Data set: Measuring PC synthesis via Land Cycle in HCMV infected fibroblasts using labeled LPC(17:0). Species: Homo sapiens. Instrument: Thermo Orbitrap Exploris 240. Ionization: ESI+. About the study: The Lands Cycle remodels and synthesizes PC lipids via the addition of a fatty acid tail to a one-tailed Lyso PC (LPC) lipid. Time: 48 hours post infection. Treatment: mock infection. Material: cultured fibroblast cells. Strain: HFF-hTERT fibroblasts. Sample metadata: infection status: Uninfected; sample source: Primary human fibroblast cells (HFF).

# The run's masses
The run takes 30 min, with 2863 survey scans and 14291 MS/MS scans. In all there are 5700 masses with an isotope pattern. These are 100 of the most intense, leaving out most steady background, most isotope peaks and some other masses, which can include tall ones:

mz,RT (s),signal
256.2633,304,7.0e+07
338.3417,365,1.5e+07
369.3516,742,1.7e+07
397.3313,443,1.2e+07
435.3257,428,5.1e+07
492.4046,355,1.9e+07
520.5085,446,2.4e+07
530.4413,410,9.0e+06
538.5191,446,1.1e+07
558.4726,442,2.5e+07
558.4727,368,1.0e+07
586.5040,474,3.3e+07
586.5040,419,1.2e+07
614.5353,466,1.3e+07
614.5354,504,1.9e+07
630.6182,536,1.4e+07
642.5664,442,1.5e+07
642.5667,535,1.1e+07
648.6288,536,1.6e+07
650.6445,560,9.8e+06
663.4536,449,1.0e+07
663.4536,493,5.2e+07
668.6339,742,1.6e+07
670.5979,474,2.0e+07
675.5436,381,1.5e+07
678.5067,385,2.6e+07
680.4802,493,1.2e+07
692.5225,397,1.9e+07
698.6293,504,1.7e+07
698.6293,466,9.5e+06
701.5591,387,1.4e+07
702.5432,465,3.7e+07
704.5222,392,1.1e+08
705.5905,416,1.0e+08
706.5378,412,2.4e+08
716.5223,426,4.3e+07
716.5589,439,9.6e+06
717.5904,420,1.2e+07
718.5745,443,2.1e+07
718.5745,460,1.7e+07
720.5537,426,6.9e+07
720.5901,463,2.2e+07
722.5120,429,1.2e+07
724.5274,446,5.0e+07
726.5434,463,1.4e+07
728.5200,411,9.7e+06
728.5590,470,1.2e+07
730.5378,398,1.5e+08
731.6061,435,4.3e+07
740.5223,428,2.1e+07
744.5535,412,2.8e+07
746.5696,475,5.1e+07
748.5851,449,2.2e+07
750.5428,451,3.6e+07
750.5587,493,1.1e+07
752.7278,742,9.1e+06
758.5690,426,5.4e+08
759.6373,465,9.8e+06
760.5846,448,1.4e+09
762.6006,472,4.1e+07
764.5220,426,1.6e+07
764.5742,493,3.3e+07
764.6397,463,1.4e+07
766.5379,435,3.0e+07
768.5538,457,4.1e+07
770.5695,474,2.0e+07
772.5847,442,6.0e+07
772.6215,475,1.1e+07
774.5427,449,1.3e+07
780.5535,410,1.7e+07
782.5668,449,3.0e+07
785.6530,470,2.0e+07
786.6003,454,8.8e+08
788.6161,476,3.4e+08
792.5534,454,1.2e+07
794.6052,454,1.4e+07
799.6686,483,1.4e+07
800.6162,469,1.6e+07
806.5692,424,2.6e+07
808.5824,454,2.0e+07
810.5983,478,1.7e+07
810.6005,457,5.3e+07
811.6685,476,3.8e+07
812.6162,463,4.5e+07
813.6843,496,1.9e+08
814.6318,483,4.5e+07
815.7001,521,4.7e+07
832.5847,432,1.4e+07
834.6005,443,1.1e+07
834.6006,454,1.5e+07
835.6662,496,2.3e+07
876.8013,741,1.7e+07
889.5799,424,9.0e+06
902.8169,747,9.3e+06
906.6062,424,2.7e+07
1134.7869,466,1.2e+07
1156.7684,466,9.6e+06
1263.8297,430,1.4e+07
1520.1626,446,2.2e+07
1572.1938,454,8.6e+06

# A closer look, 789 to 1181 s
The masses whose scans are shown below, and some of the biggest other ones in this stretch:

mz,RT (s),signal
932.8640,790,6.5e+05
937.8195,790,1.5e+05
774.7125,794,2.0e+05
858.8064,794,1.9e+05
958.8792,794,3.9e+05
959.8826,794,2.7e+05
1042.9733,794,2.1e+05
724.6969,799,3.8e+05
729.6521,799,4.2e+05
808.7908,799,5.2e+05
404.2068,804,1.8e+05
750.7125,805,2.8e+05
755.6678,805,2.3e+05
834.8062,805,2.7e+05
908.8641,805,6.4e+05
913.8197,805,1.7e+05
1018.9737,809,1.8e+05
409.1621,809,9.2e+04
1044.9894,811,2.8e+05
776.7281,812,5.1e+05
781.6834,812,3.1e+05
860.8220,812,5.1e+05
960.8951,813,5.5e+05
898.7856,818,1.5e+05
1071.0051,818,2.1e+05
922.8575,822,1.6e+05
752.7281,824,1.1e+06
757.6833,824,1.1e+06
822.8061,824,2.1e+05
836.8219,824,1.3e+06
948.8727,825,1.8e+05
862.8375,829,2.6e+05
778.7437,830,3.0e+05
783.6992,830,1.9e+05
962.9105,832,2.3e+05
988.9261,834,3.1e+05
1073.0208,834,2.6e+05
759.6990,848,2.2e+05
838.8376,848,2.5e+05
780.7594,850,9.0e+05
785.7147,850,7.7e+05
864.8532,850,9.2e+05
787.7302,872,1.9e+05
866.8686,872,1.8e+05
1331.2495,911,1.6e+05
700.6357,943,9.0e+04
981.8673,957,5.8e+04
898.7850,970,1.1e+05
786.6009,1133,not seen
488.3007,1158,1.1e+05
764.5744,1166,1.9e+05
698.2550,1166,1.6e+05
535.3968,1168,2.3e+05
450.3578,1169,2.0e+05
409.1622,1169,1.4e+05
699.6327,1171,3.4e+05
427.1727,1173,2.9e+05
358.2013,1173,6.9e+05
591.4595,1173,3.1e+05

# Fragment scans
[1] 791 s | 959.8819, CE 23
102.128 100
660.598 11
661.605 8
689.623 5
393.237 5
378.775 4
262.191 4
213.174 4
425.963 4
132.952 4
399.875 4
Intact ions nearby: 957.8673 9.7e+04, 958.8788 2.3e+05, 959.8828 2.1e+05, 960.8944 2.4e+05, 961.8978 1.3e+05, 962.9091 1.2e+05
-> Ion formula C61H116NO6+; adduct and structure open. Likely class: Glycerolipids. What was isolated is the M+1 isotope of that ion.

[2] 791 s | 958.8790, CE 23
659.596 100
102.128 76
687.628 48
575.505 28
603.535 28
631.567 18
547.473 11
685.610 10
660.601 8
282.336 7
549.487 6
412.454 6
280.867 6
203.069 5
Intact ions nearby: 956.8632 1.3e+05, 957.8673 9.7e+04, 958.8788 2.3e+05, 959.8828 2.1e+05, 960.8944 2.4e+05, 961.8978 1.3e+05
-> Ion formula probably C61H116NO6+. Likely class: Glycerolipids. A better scan would help confirm this.
Peak formulas, by exact mass: 547.473 C35H63O4+ | 549.487 C35H65O4+ | 575.505 C37H67O4+ | 603.535 C39H71O4+ | 631.567 C41H75O4+ | 659.596 C43H79O4+ | 687.628 C45H83O4+

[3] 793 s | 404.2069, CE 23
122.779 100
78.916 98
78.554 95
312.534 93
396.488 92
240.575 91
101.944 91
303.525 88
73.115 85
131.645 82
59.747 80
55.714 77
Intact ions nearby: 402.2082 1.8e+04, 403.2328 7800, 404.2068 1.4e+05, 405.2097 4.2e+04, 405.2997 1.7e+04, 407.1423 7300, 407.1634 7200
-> Ion formula probably C22H30NO6+. Another ion of the same compound would help confirm this. Some main peaks are unassigned, so the spectrum may be mixed.

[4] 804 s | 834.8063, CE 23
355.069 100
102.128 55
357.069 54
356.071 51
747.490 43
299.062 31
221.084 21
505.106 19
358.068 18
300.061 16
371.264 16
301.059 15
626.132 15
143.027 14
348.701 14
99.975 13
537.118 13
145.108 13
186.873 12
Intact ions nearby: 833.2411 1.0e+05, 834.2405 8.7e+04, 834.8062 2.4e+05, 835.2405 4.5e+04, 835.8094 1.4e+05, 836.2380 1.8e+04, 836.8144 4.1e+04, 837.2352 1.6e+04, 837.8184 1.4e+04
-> Formula: undetermined. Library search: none.

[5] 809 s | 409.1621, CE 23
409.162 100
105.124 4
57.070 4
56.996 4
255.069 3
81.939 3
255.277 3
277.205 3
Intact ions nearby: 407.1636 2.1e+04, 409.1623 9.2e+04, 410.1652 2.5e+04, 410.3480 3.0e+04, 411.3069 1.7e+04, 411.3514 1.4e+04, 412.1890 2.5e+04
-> Ion formula probably C22H26NaO6+. Another ion of the same compound would help confirm this.

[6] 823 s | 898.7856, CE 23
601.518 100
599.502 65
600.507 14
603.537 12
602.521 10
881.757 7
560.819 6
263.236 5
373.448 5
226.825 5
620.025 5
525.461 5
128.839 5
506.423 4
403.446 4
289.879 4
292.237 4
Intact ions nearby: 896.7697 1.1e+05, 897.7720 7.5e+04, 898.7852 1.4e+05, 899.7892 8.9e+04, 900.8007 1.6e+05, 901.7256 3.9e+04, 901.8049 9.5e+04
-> Ion C57H104NO6+, likely [M+NH4]+ of C57H100O6; structure open. Likely class: Glycerolipids. A better scan would help confirm this.
Peak formulas, by exact mass: 263.236 C18H31O+ | 599.502 C39H67O4+ | 601.518 C39H69O4+ | 881.757 C57H101O6+ (loss of NH3)

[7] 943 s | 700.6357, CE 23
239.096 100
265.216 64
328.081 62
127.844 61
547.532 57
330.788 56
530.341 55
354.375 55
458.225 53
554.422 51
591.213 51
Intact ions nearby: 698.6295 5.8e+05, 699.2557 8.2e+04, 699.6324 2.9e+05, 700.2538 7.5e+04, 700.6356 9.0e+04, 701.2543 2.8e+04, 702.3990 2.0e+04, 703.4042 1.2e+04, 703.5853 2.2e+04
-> Ion formula probably C42H84NO6+. What was isolated is the M+2 isotope of that ion. The spectrum may be mixed.

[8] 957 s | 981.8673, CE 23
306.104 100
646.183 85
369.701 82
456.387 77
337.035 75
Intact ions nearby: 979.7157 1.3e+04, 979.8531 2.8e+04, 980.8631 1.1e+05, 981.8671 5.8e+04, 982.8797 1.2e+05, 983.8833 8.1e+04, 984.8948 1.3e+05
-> Ion formula probably C63H114NO6+. What was isolated is the M+1 isotope of that ion.

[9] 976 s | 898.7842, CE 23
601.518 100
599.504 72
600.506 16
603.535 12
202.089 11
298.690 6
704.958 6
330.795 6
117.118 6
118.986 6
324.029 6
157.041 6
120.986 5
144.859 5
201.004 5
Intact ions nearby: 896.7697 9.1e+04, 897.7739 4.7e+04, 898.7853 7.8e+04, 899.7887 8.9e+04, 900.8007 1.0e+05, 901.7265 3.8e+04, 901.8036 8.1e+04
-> Ion C57H104NO6+, likely [M+NH4]+ of C57H100O6; structure open. Likely class: Glycerolipids. A better scan would help confirm this.
Peak formulas, by exact mass: 599.504 C39H67O4+ | 601.518 C39H69O4+ | 603.535 C39H71O4+

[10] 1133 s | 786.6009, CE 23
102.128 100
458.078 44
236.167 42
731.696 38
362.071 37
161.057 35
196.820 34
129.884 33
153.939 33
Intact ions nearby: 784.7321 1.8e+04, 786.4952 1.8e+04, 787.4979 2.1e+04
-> Ion formula probably C44H85NO8P+.

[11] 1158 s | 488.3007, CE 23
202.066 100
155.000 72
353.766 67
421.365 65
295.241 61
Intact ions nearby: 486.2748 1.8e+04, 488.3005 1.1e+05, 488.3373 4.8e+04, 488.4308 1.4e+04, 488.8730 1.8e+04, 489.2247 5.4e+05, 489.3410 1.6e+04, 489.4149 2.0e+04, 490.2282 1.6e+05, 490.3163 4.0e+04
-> Ion formula probably C28H42NO6+.

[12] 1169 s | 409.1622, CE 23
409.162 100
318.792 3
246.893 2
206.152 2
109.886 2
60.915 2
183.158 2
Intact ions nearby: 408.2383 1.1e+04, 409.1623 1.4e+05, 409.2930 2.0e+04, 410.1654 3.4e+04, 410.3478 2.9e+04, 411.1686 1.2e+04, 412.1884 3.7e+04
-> Ion formula C22H26NaO6+; adduct and structure open. Another ion of the same compound would help confirm this.

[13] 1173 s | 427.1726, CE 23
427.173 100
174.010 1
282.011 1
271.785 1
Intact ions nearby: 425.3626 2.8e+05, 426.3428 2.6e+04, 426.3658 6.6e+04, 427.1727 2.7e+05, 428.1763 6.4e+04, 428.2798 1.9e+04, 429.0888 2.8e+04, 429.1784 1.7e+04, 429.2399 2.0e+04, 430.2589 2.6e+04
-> Ion formula probably C22H28NaO7+. Another ion of the same compound would help confirm this.

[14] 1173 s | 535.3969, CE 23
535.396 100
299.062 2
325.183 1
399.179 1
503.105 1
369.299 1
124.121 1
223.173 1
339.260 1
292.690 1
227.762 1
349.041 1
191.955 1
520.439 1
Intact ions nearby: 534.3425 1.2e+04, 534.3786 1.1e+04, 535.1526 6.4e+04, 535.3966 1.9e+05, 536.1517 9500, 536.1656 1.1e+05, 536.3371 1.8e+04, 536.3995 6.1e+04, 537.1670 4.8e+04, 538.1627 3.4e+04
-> Ion formula probably C30H56NaO6+. Another ion of the same compound would help confirm this.

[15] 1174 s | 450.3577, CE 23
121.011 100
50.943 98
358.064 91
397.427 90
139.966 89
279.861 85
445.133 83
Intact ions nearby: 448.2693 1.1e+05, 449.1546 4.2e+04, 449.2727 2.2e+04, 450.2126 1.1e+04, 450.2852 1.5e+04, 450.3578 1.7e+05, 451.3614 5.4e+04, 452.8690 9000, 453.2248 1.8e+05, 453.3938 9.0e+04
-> Ion formula probably C27H48NO4+. A better scan would help confirm this. Some main peaks are unassigned, so the spectrum may be mixed.

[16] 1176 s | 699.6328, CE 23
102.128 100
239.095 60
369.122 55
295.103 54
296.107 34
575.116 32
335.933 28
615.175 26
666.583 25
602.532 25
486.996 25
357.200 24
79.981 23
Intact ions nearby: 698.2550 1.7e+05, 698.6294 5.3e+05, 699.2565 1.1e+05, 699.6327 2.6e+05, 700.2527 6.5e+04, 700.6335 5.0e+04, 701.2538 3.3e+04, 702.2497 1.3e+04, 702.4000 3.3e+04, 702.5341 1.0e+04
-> Ion formula probably C42H84NO6+. What was isolated is the M+1 isotope of that ion.

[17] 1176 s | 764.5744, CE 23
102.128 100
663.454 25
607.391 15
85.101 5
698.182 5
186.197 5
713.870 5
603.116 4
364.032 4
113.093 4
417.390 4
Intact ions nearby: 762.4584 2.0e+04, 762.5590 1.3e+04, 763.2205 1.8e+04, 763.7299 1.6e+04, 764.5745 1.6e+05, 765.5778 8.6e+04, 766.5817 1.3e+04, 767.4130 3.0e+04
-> Formula: undetermined. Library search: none.

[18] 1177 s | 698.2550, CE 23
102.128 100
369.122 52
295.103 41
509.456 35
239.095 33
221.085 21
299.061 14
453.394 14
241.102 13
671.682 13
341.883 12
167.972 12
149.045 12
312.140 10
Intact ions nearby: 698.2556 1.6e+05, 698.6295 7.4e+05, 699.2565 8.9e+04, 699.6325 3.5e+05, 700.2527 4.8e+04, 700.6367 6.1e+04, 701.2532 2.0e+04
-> Formula: undetermined. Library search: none. The spectrum may be mixed.

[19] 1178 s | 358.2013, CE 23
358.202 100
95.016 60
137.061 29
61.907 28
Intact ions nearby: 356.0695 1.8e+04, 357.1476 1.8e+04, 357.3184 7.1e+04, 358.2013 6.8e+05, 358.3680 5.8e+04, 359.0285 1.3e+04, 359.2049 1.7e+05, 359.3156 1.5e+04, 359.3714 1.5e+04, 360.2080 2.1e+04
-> Ion formula probably C21H28NO4+. A better scan would help confirm this.

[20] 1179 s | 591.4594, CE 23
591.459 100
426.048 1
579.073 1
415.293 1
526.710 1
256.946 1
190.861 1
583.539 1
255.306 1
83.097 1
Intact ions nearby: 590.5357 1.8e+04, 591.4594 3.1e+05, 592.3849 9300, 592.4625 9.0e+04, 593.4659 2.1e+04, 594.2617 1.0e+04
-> Ion formula probably C34H64NaO6+. A better scan would help confirm this.

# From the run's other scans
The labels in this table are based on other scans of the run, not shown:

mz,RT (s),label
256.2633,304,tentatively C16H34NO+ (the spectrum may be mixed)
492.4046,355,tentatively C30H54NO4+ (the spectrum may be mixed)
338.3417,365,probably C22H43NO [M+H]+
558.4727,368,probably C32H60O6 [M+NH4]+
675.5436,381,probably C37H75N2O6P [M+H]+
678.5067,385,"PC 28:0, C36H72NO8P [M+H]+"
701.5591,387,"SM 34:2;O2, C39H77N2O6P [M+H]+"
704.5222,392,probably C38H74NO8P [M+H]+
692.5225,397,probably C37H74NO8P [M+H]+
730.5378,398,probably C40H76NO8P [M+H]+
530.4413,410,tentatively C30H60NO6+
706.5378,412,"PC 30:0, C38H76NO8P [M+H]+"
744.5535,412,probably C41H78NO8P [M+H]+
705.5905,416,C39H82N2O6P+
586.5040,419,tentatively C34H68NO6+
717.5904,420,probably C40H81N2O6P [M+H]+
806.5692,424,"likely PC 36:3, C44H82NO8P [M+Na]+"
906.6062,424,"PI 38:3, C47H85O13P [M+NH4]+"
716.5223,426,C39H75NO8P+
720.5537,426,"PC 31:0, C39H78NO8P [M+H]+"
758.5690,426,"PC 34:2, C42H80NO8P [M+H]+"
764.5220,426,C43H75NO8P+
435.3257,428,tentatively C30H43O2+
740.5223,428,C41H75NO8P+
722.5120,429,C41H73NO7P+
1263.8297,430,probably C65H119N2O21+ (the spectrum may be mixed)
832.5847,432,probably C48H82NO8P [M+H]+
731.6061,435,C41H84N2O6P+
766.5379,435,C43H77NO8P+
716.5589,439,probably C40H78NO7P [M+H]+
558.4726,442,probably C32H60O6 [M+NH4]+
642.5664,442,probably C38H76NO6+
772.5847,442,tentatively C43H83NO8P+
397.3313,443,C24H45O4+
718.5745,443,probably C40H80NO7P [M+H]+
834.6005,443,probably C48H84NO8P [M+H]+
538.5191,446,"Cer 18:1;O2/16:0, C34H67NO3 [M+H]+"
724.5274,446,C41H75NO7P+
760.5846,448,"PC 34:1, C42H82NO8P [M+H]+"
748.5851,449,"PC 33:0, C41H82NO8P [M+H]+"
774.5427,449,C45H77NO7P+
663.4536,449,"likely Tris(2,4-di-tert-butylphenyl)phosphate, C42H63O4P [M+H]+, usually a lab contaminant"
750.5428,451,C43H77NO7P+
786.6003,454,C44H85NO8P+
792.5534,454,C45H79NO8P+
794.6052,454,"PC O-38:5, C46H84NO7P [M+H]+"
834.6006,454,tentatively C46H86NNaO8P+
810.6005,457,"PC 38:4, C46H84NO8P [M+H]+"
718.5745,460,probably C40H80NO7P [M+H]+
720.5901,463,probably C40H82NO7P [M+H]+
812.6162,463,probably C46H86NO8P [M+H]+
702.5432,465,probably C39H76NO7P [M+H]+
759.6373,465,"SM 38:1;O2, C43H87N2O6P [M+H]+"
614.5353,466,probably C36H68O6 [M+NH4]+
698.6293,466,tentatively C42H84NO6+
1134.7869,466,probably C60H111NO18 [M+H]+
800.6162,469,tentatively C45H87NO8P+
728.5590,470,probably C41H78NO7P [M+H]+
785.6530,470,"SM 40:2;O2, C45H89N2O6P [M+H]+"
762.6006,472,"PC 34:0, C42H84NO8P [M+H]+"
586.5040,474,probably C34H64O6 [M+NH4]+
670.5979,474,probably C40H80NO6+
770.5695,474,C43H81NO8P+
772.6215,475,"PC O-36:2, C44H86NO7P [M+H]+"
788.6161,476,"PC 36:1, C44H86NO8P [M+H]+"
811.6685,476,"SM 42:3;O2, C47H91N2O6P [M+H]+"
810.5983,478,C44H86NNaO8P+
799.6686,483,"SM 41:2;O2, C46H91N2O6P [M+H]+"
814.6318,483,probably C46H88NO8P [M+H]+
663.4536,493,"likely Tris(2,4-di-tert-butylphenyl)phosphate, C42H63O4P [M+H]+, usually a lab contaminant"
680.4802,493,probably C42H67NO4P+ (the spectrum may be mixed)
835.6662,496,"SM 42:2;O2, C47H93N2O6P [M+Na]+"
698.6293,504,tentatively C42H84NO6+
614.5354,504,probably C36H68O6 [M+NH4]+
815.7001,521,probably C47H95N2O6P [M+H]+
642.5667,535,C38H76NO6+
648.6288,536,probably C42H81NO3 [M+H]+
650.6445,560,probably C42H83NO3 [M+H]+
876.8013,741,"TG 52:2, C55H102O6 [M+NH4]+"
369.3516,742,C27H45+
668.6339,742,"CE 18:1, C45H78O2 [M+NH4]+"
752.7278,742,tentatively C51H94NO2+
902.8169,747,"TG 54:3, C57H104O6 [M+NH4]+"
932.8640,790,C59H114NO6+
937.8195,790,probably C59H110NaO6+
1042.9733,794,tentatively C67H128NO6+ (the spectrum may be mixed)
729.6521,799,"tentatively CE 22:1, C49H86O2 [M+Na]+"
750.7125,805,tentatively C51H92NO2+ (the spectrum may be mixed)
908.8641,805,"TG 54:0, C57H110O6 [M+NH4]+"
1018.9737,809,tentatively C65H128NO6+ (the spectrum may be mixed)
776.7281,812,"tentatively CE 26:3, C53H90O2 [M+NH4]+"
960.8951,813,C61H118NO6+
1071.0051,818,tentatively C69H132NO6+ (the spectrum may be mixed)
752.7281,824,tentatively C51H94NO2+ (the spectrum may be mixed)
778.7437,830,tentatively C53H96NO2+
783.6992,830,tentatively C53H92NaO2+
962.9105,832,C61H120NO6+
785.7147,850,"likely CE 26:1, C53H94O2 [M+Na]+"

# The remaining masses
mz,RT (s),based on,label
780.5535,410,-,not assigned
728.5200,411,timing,probably [M+Na]+ of the molecule that gives 706.5378 (PC 30:0)
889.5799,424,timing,probably [M+H]+ of the molecule that gives 906.6062 (PI 38:3)
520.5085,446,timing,probably [M+H-H2O]+ of the molecule that gives 538.5191 (Cer 18:1;O2/16:0)
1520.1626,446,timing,probably [2M+H]+ of the molecule that gives 760.5846 (PC 34:1)
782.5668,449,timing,probably [M+Na]+ of the molecule that gives 760.5846 (PC 34:1)
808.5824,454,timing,probably [M+Na]+ of the molecule that gives 786.6003 (C44H84NO8P)
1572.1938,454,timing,probably [2M+H]+ of the molecule that gives 786.6003 (C44H84NO8P)
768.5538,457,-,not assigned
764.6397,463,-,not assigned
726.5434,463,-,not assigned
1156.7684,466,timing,probably [M+Na]+ of the molecule that gives 1134.7869 (C60H111NO18)
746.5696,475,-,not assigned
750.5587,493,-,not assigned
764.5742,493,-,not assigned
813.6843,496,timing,probably [M+H]+ of the molecule that gives 835.6662 (SM 42:2;O2)
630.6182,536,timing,probably [M+H-H2O]+ of the molecule that gives 648.6288 (C42H81NO3)
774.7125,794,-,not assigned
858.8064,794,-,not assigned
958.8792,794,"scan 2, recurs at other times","tentatively C61H116NO6+ (perhaps background, or a peak's tail)"
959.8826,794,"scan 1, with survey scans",probably an isotope peak of 958.8792
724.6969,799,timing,probably [M+NH4]+ of the molecule that gives 729.6521 (tentatively CE 22:1)
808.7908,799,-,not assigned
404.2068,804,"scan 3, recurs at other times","tentatively C22H30NO6+ (the spectrum may be mixed) (perhaps background, or a peak's tail)"
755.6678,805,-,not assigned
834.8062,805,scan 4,not assigned
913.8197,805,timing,probably [M+Na]+ of the molecule that gives 908.8641 (TG 54:0)
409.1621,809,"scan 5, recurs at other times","tentatively C22H26NaO6+ (perhaps background, or a peak's tail)"
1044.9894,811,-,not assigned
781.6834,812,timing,probably [M+Na]+ of the molecule that gives 776.7281 (tentatively CE 26:3)
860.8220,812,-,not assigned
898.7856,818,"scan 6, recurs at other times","probably C57H100O6 [M+NH4]+ (perhaps background, or a peak's tail)"
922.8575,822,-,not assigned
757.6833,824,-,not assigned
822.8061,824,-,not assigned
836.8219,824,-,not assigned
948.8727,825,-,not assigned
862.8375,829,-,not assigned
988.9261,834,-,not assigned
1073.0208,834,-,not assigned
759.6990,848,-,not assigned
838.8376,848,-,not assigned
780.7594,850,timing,probably [M+NH4]+ of the molecule that gives 785.7147 (likely CE 26:1)
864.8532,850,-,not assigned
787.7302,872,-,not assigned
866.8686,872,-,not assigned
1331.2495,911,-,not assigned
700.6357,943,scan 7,perhaps an isotope peak of C42H84NO6+
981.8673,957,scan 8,perhaps an isotope peak of C63H114NO6+
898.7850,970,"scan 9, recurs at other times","probably C57H100O6 [M+NH4]+ (perhaps background, or a peak's tail)"
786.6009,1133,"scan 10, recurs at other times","tentatively C44H85NO8P+ (not in the survey scan, so doubtful) (perhaps background, or a peak's tail)"
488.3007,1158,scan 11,tentatively C28H42NO6+
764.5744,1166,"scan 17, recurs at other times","not assigned (perhaps background, or a peak's tail)"
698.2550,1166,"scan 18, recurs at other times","not assigned (perhaps background, or a peak's tail)"
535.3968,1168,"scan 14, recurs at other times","tentatively C30H56NaO6+ (perhaps background, or a peak's tail)"
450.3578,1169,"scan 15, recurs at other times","tentatively C27H48NO4+ (the spectrum may be mixed) (perhaps background, or a peak's tail)"
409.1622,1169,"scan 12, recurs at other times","probably C22H26NaO6+ (perhaps background, or a peak's tail)"
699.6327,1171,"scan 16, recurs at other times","perhaps an isotope peak of C42H84NO6+ (perhaps background, or a peak's tail)"
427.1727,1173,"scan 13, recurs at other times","tentatively C22H28NaO7+ (perhaps background, or a peak's tail)"
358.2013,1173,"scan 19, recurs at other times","tentatively C21H28NO4+ (perhaps background, or a peak's tail)"
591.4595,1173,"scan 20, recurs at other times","tentatively C34H64NaO6+ (perhaps background, or a peak's tail)"

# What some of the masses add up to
- At 412 s, 2 masses probably come from one molecule, PC 30:0 (C38H76NO8P): 706.5378 [M+H]+ and 728.5200 [M+Na]+.
- At 424 s, 2 masses probably come from one molecule, PI 38:3 (C47H85O13P): 906.6062 [M+NH4]+ and 889.5799 [M+H]+.
- At 446 s, 2 masses probably come from one molecule, Cer 18:1;O2/16:0 (C34H67NO3): 538.5191 [M+H]+ and 520.5085 [M+H-H2O]+.
- At 448 s, 3 masses probably come from one molecule, PC 34:1 (C42H82NO8P): 760.5846 [M+H]+, 782.5668 [M+Na]+ and 1520.1626 [2M+H]+.
- At 454 s, 3 masses probably come from one molecule, C44H84NO8P: 786.6003 [M+H]+, 808.5824 [M+Na]+ and 1572.1938 [2M+H]+.
- At 466 s, 2 masses probably come from one molecule, C60H111NO18: 1134.7869 [M+H]+ and 1156.7684 [M+Na]+.
- At 496 s, 2 masses probably come from one molecule, SM 42:2;O2 (C47H93N2O6P): 835.6662 [M+Na]+ and 813.6843 [M+H]+.
- At 536 s, 2 masses probably come from one molecule, C42H81NO3: 648.6288 [M+H]+ and 630.6182 [M+H-H2O]+.
- At 799 s, 2 masses probably come from one molecule, tentatively CE 22:1 (C49H86O2): 729.6521 [M+Na]+ and 724.6969 [M+NH4]+.
- At 805 s, 2 masses probably come from one molecule, TG 54:0 (C57H110O6): 908.8641 [M+NH4]+ and 913.8197 [M+Na]+.
- At 812 s, 2 masses probably come from one molecule, tentatively CE 26:3 (C53H90O2): 776.7281 [M+NH4]+ and 781.6834 [M+Na]+.
- At 850 s, 2 masses probably come from one molecule, likely CE 26:1 (C53H94O2): 785.7147 [M+Na]+ and 780.7594 [M+NH4]+.